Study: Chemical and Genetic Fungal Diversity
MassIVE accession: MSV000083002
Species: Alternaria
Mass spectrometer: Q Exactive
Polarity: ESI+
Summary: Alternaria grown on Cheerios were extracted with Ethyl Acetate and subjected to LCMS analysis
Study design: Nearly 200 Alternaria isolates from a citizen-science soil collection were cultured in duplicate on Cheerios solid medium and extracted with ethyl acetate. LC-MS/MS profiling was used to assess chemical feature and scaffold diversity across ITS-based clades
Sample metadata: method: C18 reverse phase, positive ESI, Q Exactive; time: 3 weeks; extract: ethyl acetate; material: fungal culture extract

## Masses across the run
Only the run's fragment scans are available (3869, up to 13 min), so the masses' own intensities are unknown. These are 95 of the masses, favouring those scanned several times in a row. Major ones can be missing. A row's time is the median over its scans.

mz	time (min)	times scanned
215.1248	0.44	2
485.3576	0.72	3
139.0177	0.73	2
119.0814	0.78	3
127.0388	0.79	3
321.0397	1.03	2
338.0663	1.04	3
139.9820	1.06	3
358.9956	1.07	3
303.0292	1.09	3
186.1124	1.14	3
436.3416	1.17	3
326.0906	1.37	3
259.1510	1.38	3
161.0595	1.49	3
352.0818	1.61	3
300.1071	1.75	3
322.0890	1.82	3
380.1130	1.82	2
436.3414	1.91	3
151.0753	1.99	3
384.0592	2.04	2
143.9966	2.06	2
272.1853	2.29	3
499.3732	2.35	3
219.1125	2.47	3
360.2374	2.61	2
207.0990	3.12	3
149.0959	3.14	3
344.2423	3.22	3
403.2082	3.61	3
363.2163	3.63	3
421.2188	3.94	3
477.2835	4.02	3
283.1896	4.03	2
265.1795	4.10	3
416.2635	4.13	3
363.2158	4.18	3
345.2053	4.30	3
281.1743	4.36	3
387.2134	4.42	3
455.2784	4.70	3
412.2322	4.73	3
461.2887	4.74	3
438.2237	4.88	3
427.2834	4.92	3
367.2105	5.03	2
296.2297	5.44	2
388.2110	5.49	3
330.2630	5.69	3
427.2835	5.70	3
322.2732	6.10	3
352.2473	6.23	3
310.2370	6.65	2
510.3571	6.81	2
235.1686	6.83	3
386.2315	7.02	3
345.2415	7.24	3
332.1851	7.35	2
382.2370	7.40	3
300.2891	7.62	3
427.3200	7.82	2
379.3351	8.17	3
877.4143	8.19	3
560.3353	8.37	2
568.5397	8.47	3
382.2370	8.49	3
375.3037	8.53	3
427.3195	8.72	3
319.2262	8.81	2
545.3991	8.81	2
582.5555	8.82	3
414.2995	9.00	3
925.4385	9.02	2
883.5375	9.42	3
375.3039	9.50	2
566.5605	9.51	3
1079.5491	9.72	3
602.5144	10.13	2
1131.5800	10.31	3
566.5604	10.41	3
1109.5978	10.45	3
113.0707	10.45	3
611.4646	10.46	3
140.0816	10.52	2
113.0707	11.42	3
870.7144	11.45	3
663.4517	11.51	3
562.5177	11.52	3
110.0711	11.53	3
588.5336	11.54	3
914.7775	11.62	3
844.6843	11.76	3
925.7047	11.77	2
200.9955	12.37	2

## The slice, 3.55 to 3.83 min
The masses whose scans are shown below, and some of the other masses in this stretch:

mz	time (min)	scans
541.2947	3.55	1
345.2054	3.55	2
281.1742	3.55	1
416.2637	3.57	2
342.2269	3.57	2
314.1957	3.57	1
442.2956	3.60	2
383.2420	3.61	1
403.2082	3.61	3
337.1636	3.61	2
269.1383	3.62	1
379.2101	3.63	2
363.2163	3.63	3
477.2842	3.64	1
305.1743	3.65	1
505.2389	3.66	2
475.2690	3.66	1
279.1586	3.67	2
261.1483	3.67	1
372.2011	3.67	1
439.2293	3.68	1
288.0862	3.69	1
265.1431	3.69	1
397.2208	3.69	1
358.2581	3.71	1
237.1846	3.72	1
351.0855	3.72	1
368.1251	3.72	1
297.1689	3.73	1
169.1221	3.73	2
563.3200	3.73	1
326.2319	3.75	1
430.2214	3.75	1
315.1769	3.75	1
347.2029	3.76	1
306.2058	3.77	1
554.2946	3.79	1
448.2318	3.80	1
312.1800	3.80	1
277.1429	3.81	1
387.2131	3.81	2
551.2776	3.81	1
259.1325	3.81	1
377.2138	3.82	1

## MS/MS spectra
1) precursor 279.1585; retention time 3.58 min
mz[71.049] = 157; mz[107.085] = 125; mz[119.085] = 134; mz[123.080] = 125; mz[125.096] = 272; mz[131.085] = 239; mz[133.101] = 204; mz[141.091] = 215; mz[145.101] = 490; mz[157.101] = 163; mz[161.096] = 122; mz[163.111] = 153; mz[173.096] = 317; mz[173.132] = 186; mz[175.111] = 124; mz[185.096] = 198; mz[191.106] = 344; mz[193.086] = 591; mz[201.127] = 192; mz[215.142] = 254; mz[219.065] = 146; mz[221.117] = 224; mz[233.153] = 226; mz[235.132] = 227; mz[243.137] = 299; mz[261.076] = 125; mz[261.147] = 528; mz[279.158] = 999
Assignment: Composition C16H23O4+; not identified further.
Assigned peaks:
- m/z 279.158 C16H23O4+ precursor
- m/z 243.137 C16H19O2+
- m/z 235.132 C14H19O3+
- m/z 233.153 C15H21O2+
- m/z 221.117 C13H17O3+
- m/z 215.142 C15H19O+
- m/z 201.127 C14H17O+
- m/z 193.086 C11H13O3+
- m/z 191.106 C12H15O2+
- m/z 185.096 C13H13O+
- m/z 175.111 C12H15O+
- m/z 173.132 C13H17+
- m/z 173.096 C12H13O+
- m/z 163.111 C11H15O+
- m/z 161.096 C11H13O+
- m/z 157.101 C12H13+
- m/z 145.101 C11H13+
- m/z 141.091 C8H13O2+
- m/z 133.101 C10H13+
- m/z 131.085 C10H11+
- m/z 125.096 C8H13O+
- m/z 123.080 C8H11O+
- m/z 119.085 C9H11+
- m/z 107.085 C8H11+
- m/z 71.049 C4H7O+

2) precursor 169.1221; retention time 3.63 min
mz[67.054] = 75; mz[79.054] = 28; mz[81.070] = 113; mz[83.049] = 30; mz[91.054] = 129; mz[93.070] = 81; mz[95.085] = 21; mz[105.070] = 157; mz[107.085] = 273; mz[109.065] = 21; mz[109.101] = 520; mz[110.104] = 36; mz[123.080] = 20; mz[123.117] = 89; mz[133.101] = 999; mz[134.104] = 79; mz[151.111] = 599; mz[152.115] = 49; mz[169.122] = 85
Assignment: Composition C10H17O2+; not identified further. Class: Lactones.
Assigned peaks:
- m/z 169.122 C10H17O2+ precursor
- m/z 151.111 C10H15O+
- m/z 133.101 C10H13+
- m/z 123.117 C9H15+
- m/z 109.101 C8H13+
- m/z 107.085 C8H11+
- m/z 105.070 C8H9+
- m/z 93.070 C7H9+
- m/z 91.054 C7H7+
- m/z 81.070 C6H9+
- m/z 67.054 C5H7+

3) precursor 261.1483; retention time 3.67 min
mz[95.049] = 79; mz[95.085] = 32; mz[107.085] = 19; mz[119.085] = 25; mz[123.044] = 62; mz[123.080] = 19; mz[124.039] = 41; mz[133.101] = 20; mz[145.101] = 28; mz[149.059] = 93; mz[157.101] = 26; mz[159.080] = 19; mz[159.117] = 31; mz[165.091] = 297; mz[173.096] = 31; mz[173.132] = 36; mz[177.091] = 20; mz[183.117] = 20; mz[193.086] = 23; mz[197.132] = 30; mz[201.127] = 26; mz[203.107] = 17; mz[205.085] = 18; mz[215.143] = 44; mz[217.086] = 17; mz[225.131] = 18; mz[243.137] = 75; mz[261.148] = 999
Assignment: Composition C16H21O3+; not identified further.
Assigned peaks:
- m/z 261.148 C16H21O3+ precursor
- m/z 243.137 C16H19O2+
- m/z 217.086 C13H13O3+
- m/z 215.143 C15H19O+
- m/z 205.085 C12H13O3+
- m/z 203.107 C13H15O2+
- m/z 201.127 C14H17O+
- m/z 197.132 C15H17+
- m/z 193.086 C11H13O3+
- m/z 183.117 C14H15+
- m/z 177.091 C11H13O2+
- m/z 173.132 C13H17+
- m/z 173.096 C12H13O+
- m/z 165.091 C10H13O2+
- m/z 159.117 C12H15+
- m/z 159.080 C11H11O+
- m/z 157.101 C12H13+
- m/z 149.059 C9H9O2+
- m/z 145.101 C11H13+
- m/z 133.101 C10H13+
- m/z 123.080 C8H11O+
- m/z 123.044 C7H7O2+
- m/z 119.085 C9H11+
- m/z 107.085 C8H11+
- m/z 95.085 C7H11+
- m/z 95.049 C6H7O+

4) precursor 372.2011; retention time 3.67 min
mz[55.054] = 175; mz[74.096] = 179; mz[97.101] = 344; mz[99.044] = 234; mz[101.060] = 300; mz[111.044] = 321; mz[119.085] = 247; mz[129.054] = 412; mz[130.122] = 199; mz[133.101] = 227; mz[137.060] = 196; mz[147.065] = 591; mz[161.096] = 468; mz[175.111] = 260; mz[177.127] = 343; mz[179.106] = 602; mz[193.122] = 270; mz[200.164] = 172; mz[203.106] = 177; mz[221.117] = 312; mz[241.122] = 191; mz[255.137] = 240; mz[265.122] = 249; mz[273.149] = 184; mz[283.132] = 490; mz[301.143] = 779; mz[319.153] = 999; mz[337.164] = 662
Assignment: Likely formula C18H26O7 ([M+NH4]+, ion C18H30NO7+).
Assigned peaks:
- m/z 337.164 C18H25O6+
- m/z 319.153 C18H23O5+
- m/z 301.143 C18H21O4+
- m/z 283.132 C18H19O3+
- m/z 273.149 C17H21O3+
- m/z 255.137 C17H19O2+
- m/z 241.122 C16H17O2+
- m/z 221.117 C13H17O3+
- m/z 203.106 C13H15O2+
- m/z 200.164 C11H22NO2+
- m/z 193.122 C12H17O2+
- m/z 179.106 C11H15O2+
- m/z 177.127 C12H17O+
- m/z 175.111 C12H15O+
- m/z 161.096 C11H13O+
- m/z 147.065 C6H11O4+
- m/z 137.060 C8H9O2+
- m/z 133.101 C10H13+
- m/z 129.054 C6H9O3+
- m/z 119.085 C9H11+
- m/z 111.044 C6H7O2+
- m/z 101.060 C5H9O2+
- m/z 99.044 C5H7O2+
- m/z 97.101 C7H13+
- m/z 55.054 C4H7+

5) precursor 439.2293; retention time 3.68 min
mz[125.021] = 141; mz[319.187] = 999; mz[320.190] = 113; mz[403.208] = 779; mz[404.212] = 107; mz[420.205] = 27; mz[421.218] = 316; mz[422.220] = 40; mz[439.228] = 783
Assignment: Likely formula C21H36O8 ([M+Na]+, ion C21H36NaO8+).
Assigned peaks:
- m/z 439.228 C21H36NaO8+ precursor
- m/z 421.218 C21H34NaO7+
- m/z 319.187 C17H28NaO4+
- m/z 125.021 C4H6NaO3+
Possible structures for C21H36O8 [M+Na]+ (probability):
- CC1CC2(CO2)C(O)C(C)C(O)C(C)C(=O)OC(C(C)O)C(C)C(O)C(C)C1=O (0.12)
- CCC1OC(=O)C(C)C(O)C(C)C(=O)C(C)(O)CC(C)C(=O)C(C)C(O)C1(C)O (in silico) (0.04)
- other (0.84)

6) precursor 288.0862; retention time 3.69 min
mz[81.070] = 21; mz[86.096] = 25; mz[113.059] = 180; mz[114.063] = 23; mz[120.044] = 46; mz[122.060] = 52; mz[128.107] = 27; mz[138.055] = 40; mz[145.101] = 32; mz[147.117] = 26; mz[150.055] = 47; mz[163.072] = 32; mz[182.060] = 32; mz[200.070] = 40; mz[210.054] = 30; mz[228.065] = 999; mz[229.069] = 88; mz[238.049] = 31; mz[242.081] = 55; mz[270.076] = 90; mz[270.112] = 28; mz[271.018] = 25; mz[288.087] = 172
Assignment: Likely formula C15H13NO5 ([M+H]+, ion C15H14NO5+).
Assigned peaks:
- m/z 288.087 C15H14NO5+ precursor
- m/z 270.076 C15H12NO4+
- m/z 242.081 C14H12NO3+
- m/z 228.065 C13H10NO3+
- m/z 150.055 C8H8NO2+
- m/z 122.060 C7H8NO+
- m/z 120.044 C7H6NO+
- m/z 113.059 C6H9O2+

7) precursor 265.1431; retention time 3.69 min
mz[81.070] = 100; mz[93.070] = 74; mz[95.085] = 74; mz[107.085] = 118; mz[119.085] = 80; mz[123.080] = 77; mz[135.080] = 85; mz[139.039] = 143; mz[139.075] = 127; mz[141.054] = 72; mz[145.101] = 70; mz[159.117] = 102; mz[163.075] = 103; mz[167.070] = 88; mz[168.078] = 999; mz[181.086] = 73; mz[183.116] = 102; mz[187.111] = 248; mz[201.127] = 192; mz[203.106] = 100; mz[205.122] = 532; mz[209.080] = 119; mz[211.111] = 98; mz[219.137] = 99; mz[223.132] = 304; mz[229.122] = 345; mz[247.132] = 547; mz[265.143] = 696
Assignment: Composition C15H21O4+; not identified further.
Assigned peaks:
- m/z 265.143 C15H21O4+ precursor
- m/z 247.132 C15H19O3+
- m/z 229.122 C15H17O2+
- m/z 223.132 C13H19O3+
- m/z 219.137 C14H19O2+
- m/z 211.111 C15H15O+
- m/z 209.080 C11H13O4+
- m/z 205.122 C13H17O2+
- m/z 203.106 C13H15O2+
- m/z 201.127 C14H17O+
- m/z 187.111 C13H15O+
- m/z 183.116 C14H15+
- m/z 181.086 C10H13O3+
- m/z 168.078 C9H12O3+•
- m/z 167.070 C9H11O3+
- m/z 163.075 C10H11O2+
- m/z 159.117 C12H15+
- m/z 145.101 C11H13+
- m/z 141.054 C7H9O3+
- m/z 139.075 C8H11O2+
- m/z 139.039 C7H7O3+
- m/z 135.080 C9H11O+
- m/z 123.080 C8H11O+
- m/z 119.085 C9H11+
- m/z 107.085 C8H11+
- m/z 95.085 C7H11+
- m/z 93.070 C7H9+
- m/z 81.070 C6H9+

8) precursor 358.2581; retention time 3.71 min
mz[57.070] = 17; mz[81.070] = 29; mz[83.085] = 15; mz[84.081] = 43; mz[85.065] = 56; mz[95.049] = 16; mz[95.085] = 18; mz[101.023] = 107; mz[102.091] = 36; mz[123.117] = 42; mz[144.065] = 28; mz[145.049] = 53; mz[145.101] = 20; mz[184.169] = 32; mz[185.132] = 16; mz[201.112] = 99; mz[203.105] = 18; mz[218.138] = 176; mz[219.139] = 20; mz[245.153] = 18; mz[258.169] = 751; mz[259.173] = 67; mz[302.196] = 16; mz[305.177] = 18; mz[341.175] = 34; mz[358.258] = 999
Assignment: Likely formula C19H35NO5 ([M+H]+, ion C19H36NO5+).
Assigned peaks:
- m/z 358.258 C19H36NO5+ precursor
- m/z 258.169 C13H24NO4+
- m/z 218.138 C10H20NO4+
- m/z 201.112 C10H17O4+
- m/z 184.169 C11H22NO+
- m/z 145.049 C6H9O4+
- m/z 123.117 C9H15+
- m/z 102.091 C5H12NO+
- m/z 101.023 C4H5O3+
- m/z 85.065 C5H9O+
- m/z 84.081 C5H10N+
Possible structures for C19H35NO5 [M+H]+ (probability):
- CCCCOC(=O)CCC(=O)OCCN1C(C)(C)CC(O)CC1(C)C (in silico) (0.20)
- CC(C)COC(=O)CCC(=O)OCCN1C(C)(C)CC(O)CC1(C)C (in silico) (0.03)
- other (0.77)

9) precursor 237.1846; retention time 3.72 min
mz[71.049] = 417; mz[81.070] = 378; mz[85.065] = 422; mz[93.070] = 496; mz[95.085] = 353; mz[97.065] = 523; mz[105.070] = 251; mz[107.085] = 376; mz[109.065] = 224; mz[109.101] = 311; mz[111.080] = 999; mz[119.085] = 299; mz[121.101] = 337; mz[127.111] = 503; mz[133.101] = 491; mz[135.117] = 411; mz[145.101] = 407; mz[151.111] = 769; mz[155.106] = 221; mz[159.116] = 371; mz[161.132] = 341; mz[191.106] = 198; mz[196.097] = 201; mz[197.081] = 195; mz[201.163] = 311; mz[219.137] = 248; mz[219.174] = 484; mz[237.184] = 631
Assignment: Likely formula C15H24O2 ([M+H]+, ion C15H25O2+).
Assigned peaks:
- m/z 237.184 C15H25O2+ precursor
- m/z 219.174 C15H23O+
- m/z 201.163 C15H21+
- m/z 161.132 C12H17+
- m/z 159.116 C12H15+
- m/z 155.106 C9H15O2+
- m/z 151.111 C10H15O+
- m/z 135.117 C10H15+
- m/z 133.101 C10H13+
- m/z 127.111 C8H15O+
- m/z 119.085 C9H11+
- m/z 111.080 C7H11O+
- m/z 109.101 C8H13+
- m/z 109.065 C7H9O+
- m/z 107.085 C8H11+
- m/z 105.070 C8H9+
- m/z 97.065 C6H9O+
- m/z 95.085 C7H11+
- m/z 93.070 C7H9+
- m/z 85.065 C5H9O+
- m/z 81.070 C6H9+
- m/z 71.049 C4H7O+

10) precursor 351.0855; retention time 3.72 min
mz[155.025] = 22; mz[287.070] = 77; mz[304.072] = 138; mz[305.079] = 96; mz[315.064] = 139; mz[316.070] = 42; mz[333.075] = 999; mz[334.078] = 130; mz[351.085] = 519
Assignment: Likely formula C20H14O6 ([M+H]+, ion C20H15O6+).
Assigned peaks:
- m/z 351.085 C20H15O6+ precursor
- m/z 333.075 C20H13O5+
- m/z 315.064 C20H11O4+
- m/z 305.079 C19H13O4+
- m/z 304.072 C19H12O4+•
- m/z 287.070 C19H11O3+
Possible structures for C20H14O6 [M+H]+ (probability):
- 4,7,8,9,10-pentahydroxy-8,9-dihydro-7H-perylen-3-one, O=C1C=Cc2c3ccc(O)c4c3c(c3ccc(O)c1c23)C(O)C(O)C4O (0.23)
- Stemphyltoxin II, O=C1CCC2(O)c3c(ccc(O)c31)-c1ccc(O)c3c1C2C1OC1C3=O (0.20)
- Alteichin, O=C1CC(O)C2c3c(ccc(O)c31)-c1ccc(O)c3c1C2(O)C=CC3=O (0.16)
- other (0.41)

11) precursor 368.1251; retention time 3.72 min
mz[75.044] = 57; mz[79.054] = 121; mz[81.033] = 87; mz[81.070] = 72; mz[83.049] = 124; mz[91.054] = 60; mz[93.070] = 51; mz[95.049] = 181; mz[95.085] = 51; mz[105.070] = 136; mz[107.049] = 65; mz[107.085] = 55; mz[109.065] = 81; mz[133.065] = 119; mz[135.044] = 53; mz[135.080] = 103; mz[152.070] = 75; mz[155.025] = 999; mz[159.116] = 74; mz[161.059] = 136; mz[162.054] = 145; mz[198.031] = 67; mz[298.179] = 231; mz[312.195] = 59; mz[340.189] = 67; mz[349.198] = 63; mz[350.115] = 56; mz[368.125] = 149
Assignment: Likely formula C18H22ClNO5 ([M+H]+, ion C18H23ClNO5+).
Assigned peaks:
- m/z 368.125 C18H23ClNO5+ precursor
- m/z 350.115 C18H21ClNO4+
- m/z 198.031 C9H9ClNO2+
- m/z 162.054 C9H8NO2+
- m/z 161.059 C10H9O2+
- m/z 159.116 C12H15+
- m/z 155.025 C8H8ClO+
- m/z 152.070 C8H10NO2+
- m/z 135.080 C9H11O+
- m/z 135.044 C8H7O2+
- m/z 133.065 C9H9O+
- m/z 109.065 C7H9O+
- m/z 107.085 C8H11+
- m/z 107.049 C7H7O+
- m/z 105.070 C8H9+
- m/z 95.085 C7H11+
- m/z 95.049 C6H7O+
- m/z 93.070 C7H9+
- m/z 91.054 C7H7+
- m/z 83.049 C5H7O+
- m/z 81.070 C6H9+
- m/z 81.033 C5H5O+
- m/z 79.054 C6H7+
- m/z 75.044 C3H7O2+

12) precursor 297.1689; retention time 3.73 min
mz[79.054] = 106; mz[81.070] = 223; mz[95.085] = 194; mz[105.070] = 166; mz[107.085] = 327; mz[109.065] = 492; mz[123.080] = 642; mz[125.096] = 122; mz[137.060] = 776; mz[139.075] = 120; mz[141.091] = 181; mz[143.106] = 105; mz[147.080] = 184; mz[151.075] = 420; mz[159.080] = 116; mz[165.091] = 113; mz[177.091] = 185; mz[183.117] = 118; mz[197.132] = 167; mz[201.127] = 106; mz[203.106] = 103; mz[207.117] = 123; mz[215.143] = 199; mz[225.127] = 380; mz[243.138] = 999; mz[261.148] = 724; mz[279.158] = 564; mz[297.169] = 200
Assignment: Composition C16H25O5+; not identified further.
Assigned peaks:
- m/z 297.169 C16H25O5+ precursor
- m/z 279.158 C16H23O4+
- m/z 261.148 C16H21O3+
- m/z 243.138 C16H19O2+
- m/z 225.127 C16H17O+
- m/z 215.143 C15H19O+
- m/z 207.117 C16H15+
- m/z 203.106 C13H15O2+
- m/z 201.127 C14H17O+
- m/z 197.132 C15H17+
- m/z 183.117 C14H15+
- m/z 177.091 C11H13O2+
- m/z 165.091 C10H13O2+
- m/z 159.080 C11H11O+
- m/z 151.075 C9H11O2+
- m/z 147.080 C10H11O+
- m/z 143.106 C8H15O2+
- m/z 141.091 C8H13O2+
- m/z 139.075 C8H11O2+
- m/z 137.060 C8H9O2+
- m/z 125.096 C8H13O+
- m/z 123.080 C8H11O+
- m/z 109.065 C7H9O+
- m/z 107.085 C8H11+
- m/z 105.070 C8H9+
- m/z 95.085 C7H11+
- m/z 81.070 C6H9+
- m/z 79.054 C6H7+

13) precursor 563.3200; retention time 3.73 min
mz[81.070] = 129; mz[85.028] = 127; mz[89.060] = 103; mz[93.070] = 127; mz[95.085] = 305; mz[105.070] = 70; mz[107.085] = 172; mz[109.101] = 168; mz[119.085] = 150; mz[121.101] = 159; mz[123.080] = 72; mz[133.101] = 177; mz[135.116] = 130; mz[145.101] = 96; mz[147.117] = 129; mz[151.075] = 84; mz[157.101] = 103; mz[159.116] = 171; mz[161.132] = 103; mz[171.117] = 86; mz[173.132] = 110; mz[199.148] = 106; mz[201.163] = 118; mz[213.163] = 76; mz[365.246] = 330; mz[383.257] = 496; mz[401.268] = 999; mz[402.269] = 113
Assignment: Likely formula C31H46O9 ([M+H]+, ion C31H47O9+).
Assigned peaks:
- m/z 401.268 C25H37O4+
- m/z 383.257 C25H35O3+
- m/z 365.246 C25H33O2+
- m/z 213.163 C16H21+
- m/z 201.163 C15H21+
- m/z 199.148 C15H19+
- m/z 173.132 C13H17+
- m/z 171.117 C13H15+
- m/z 161.132 C12H17+
- m/z 159.116 C12H15+
- m/z 157.101 C12H13+
- m/z 151.075 C9H11O2+
- m/z 147.117 C11H15+
- m/z 145.101 C11H13+
- m/z 135.116 C10H15+
- m/z 133.101 C10H13+
- m/z 123.080 C8H11O+
- m/z 119.085 C9H11+
- m/z 109.101 C8H13+
- m/z 107.085 C8H11+
- m/z 105.070 C8H9+
- m/z 95.085 C7H11+
- m/z 93.070 C7H9+
- m/z 85.028 C4H5O2+
- m/z 81.070 C6H9+

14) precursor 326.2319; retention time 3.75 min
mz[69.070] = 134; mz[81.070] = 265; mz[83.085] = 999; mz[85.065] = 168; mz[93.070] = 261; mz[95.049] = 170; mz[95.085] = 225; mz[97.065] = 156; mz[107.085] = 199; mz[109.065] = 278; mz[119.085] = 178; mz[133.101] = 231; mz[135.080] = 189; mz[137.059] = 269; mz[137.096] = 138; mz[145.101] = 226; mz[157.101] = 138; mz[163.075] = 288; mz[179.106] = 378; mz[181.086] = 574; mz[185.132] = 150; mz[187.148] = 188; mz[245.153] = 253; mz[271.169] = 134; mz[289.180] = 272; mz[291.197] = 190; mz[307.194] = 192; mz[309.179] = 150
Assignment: Composition C18H32NO4+; not identified further.
Assigned peaks:
- m/z 245.153 C16H21O2+
- m/z 181.086 C10H13O3+
- m/z 179.106 C11H15O2+
- m/z 163.075 C10H11O2+
- m/z 157.101 C12H13+
- m/z 145.101 C11H13+
- m/z 137.096 C9H13O+
- m/z 137.059 C8H9O2+
- m/z 135.080 C9H11O+
- m/z 133.101 C10H13+
- m/z 119.085 C9H11+
- m/z 109.065 C7H9O+
- m/z 107.085 C8H11+
- m/z 97.065 C6H9O+
- m/z 95.085 C7H11+
- m/z 95.049 C6H7O+
- m/z 93.070 C7H9+
- m/z 85.065 C5H9O+
- m/z 83.085 C6H11+
- m/z 81.070 C6H9+
- m/z 69.070 C5H9+

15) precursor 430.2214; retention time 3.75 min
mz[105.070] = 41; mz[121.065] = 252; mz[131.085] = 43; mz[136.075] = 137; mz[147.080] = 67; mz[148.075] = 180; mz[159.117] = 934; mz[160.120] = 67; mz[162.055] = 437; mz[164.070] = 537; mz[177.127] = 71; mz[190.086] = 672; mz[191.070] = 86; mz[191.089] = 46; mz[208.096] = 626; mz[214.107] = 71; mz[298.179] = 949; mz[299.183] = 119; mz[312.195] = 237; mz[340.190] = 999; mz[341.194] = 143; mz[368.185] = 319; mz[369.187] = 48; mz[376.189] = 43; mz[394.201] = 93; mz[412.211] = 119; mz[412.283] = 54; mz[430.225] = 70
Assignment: Composition C24H32NO6+; not identified further.
Assigned peaks:
- m/z 430.225 C24H32NO6+ precursor
- m/z 412.211 C24H30NO5+
- m/z 394.201 C24H28NO4+
- m/z 376.189 C24H26NO3+
- m/z 368.185 C22H26NO4+
- m/z 340.190 C21H26NO3+
- m/z 312.195 C20H26NO2+
- m/z 298.179 C19H24NO2+
- m/z 214.107 C10H16NO4+
- m/z 208.096 C11H14NO3+
- m/z 191.070 C11H11O3+
- m/z 190.086 C11H12NO2+
- m/z 177.127 C12H17O+
- m/z 164.070 C9H10NO2+
- m/z 162.055 C9H8NO2+
- m/z 159.117 C12H15+
- m/z 148.075 C9H10NO+
- m/z 147.080 C10H11O+
- m/z 136.075 C8H10NO+
- m/z 131.085 C10H11+
- m/z 121.065 C8H9O+
- m/z 105.070 C8H9+

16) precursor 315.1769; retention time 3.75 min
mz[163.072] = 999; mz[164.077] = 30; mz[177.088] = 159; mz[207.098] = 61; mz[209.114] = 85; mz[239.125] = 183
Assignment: Composition C12H23N6O4+; not identified further. This ion alone may not settle the call.
Assigned peaks:
- m/z 239.125 C9H15N6O2+
- m/z 209.114 C8H13N6O+
- m/z 163.072 C6H7N6+

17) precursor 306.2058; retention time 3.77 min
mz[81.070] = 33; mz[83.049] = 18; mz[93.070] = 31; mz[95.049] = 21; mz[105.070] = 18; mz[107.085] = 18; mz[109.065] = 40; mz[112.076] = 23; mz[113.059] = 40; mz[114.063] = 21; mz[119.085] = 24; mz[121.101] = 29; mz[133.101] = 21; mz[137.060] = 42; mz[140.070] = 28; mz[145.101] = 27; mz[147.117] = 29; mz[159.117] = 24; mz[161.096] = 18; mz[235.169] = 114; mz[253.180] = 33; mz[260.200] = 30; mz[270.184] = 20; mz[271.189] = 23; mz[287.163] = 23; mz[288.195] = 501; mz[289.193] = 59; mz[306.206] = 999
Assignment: Composition C18H28NO3+; not identified further.
Assigned peaks:
- m/z 306.206 C18H28NO3+ precursor
- m/z 288.195 C18H26NO2+
- m/z 260.200 C17H26NO+
- m/z 253.180 C15H25O3+
- m/z 235.169 C15H23O2+
- m/z 159.117 C12H15+
- m/z 147.117 C11H15+
- m/z 145.101 C11H13+
- m/z 140.070 C7H10NO2+
- m/z 137.060 C8H9O2+
- m/z 133.101 C10H13+
- m/z 119.085 C9H11+
- m/z 113.059 C6H9O2+
- m/z 112.076 C6H10NO+
- m/z 109.065 C7H9O+
- m/z 95.049 C6H7O+
- m/z 93.070 C7H9+
- m/z 81.070 C6H9+

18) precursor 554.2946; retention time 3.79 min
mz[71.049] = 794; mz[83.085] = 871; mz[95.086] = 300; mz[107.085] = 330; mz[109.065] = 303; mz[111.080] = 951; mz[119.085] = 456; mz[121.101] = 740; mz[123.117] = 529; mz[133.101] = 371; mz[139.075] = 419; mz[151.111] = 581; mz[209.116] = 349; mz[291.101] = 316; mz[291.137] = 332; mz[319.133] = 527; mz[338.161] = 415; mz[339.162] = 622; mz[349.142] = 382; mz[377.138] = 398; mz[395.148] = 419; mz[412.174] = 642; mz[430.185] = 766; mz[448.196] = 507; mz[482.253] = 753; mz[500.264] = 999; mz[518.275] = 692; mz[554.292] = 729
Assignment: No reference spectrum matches. Formula: undetermined. Precursor loses 2 H2O to 518.275, 3 H2O to 500.264. Small ions: 151.111 C10H15O+, 133.101 C10H13+, 123.117 C9H15+, 119.085 C9H11+, 111.080 C7H11O+, 109.065 C7H9O+, 107.085 C8H11+, 95.086 C7H11+, 83.085 C6H11+, 71.049 C4H7O+.

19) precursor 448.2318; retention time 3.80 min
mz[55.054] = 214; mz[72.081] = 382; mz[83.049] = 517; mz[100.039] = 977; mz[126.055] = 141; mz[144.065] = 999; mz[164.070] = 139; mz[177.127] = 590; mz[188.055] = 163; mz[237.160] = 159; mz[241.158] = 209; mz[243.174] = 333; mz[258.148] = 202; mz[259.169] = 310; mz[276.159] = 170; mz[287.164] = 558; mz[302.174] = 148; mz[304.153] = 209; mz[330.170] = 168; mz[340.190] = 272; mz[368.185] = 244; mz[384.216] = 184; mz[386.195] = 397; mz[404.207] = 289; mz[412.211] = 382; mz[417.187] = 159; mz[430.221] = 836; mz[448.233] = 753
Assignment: Likely formula C24H33NO7 ([M+H]+, ion C24H34NO7+).
Assigned peaks:
- m/z 448.233 C24H34NO7+ precursor
- m/z 430.221 C24H32NO6+
- m/z 412.211 C24H30NO5+
- m/z 404.207 C22H30NO6+
- m/z 386.195 C22H28NO5+
- m/z 384.216 C23H30NO4+
- m/z 368.185 C22H26NO4+
- m/z 340.190 C21H26NO3+
- m/z 330.170 C19H24NO4+
- m/z 304.153 C17H22NO4+
- m/z 302.174 C18H24NO3+
- m/z 287.164 C18H23O3+
- m/z 276.159 C16H22NO3+
- m/z 259.169 C17H23O2+
- m/z 258.148 C16H20NO2+
- m/z 243.174 C17H23O+
- m/z 241.158 C17H21O+
- m/z 188.055 C7H10NO5+
- m/z 177.127 C12H17O+
- m/z 164.070 C9H10NO2+
- m/z 144.065 C6H10NO3+
- m/z 126.055 C6H8NO2+
- m/z 100.039 C4H6NO2+
- m/z 83.049 C5H7O+
- m/z 72.081 C4H10N+
- m/z 55.054 C4H7+

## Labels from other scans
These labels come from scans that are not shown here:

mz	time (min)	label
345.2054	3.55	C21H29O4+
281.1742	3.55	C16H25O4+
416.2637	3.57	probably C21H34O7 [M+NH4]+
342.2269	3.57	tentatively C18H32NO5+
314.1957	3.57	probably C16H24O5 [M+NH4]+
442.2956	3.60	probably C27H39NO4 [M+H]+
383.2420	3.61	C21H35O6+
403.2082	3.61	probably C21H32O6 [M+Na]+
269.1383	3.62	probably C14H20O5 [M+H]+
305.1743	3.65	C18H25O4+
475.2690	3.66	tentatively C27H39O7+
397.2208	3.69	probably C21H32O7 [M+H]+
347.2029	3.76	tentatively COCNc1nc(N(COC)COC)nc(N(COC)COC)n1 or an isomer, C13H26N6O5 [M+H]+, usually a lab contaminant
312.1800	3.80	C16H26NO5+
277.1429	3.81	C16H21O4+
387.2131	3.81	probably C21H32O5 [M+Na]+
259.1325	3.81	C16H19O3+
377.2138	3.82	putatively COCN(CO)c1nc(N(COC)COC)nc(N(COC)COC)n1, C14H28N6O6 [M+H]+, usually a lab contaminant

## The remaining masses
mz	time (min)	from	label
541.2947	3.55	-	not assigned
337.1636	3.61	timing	probably [M+H-H2O]+ of the molecule that gives 372.2011 (C18H26O7)
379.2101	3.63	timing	probably [M+H-H2O]+ of the molecule that gives 397.2208 (C21H32O7)
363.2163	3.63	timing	probably [M+H-2H2O]+ of the molecule that gives 416.2637 (C21H34O7)
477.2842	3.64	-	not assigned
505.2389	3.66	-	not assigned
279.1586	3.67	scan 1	C16H23O4+
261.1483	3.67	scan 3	C16H21O3+
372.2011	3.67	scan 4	probably C18H26O7 [M+NH4]+
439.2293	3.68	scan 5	probably C21H36O8 [M+Na]+
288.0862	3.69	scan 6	probably C15H13NO5 [M+H]+
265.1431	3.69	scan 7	C15H21O4+
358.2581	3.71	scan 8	probably C19H35NO5 [M+H]+
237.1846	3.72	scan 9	probably C15H24O2 [M+H]+
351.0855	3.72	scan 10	probably C20H14O6 [M+H]+
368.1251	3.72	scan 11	probably C18H22ClNO5 [M+H]+
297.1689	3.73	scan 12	C16H25O5+
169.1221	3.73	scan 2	C10H17O2+
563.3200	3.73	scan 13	probably C31H46O9 [M+H]+
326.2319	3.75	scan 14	C18H32NO4+
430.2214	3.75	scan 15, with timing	probably [M+H-H2O]+ of the molecule that gives 448.2318 (C24H33NO7)
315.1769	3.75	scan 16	probably C12H23N6O4+
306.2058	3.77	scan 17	C18H28NO3+
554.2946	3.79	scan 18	not assigned
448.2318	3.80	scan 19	probably C24H33NO7 [M+H]+
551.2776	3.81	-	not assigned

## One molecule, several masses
- At 3.57 min, 2 masses probably come from one molecule, C21H34O7: 416.2637 [M+NH4]+ and 363.2163 [M+H-2H2O]+.
- At 3.67 min, 2 masses probably come from one molecule, C18H26O7: 372.2011 [M+NH4]+ and 337.1636 [M+H-H2O]+.
- At 3.69 min, 2 masses probably come from one molecule, C21H32O7: 397.2208 [M+H]+ and 379.2101 [M+H-H2O]+.
- At 3.80 min, 2 masses probably come from one molecule, C24H33NO7: 448.2318 [M+H]+ and 430.2214 [M+H-H2O]+.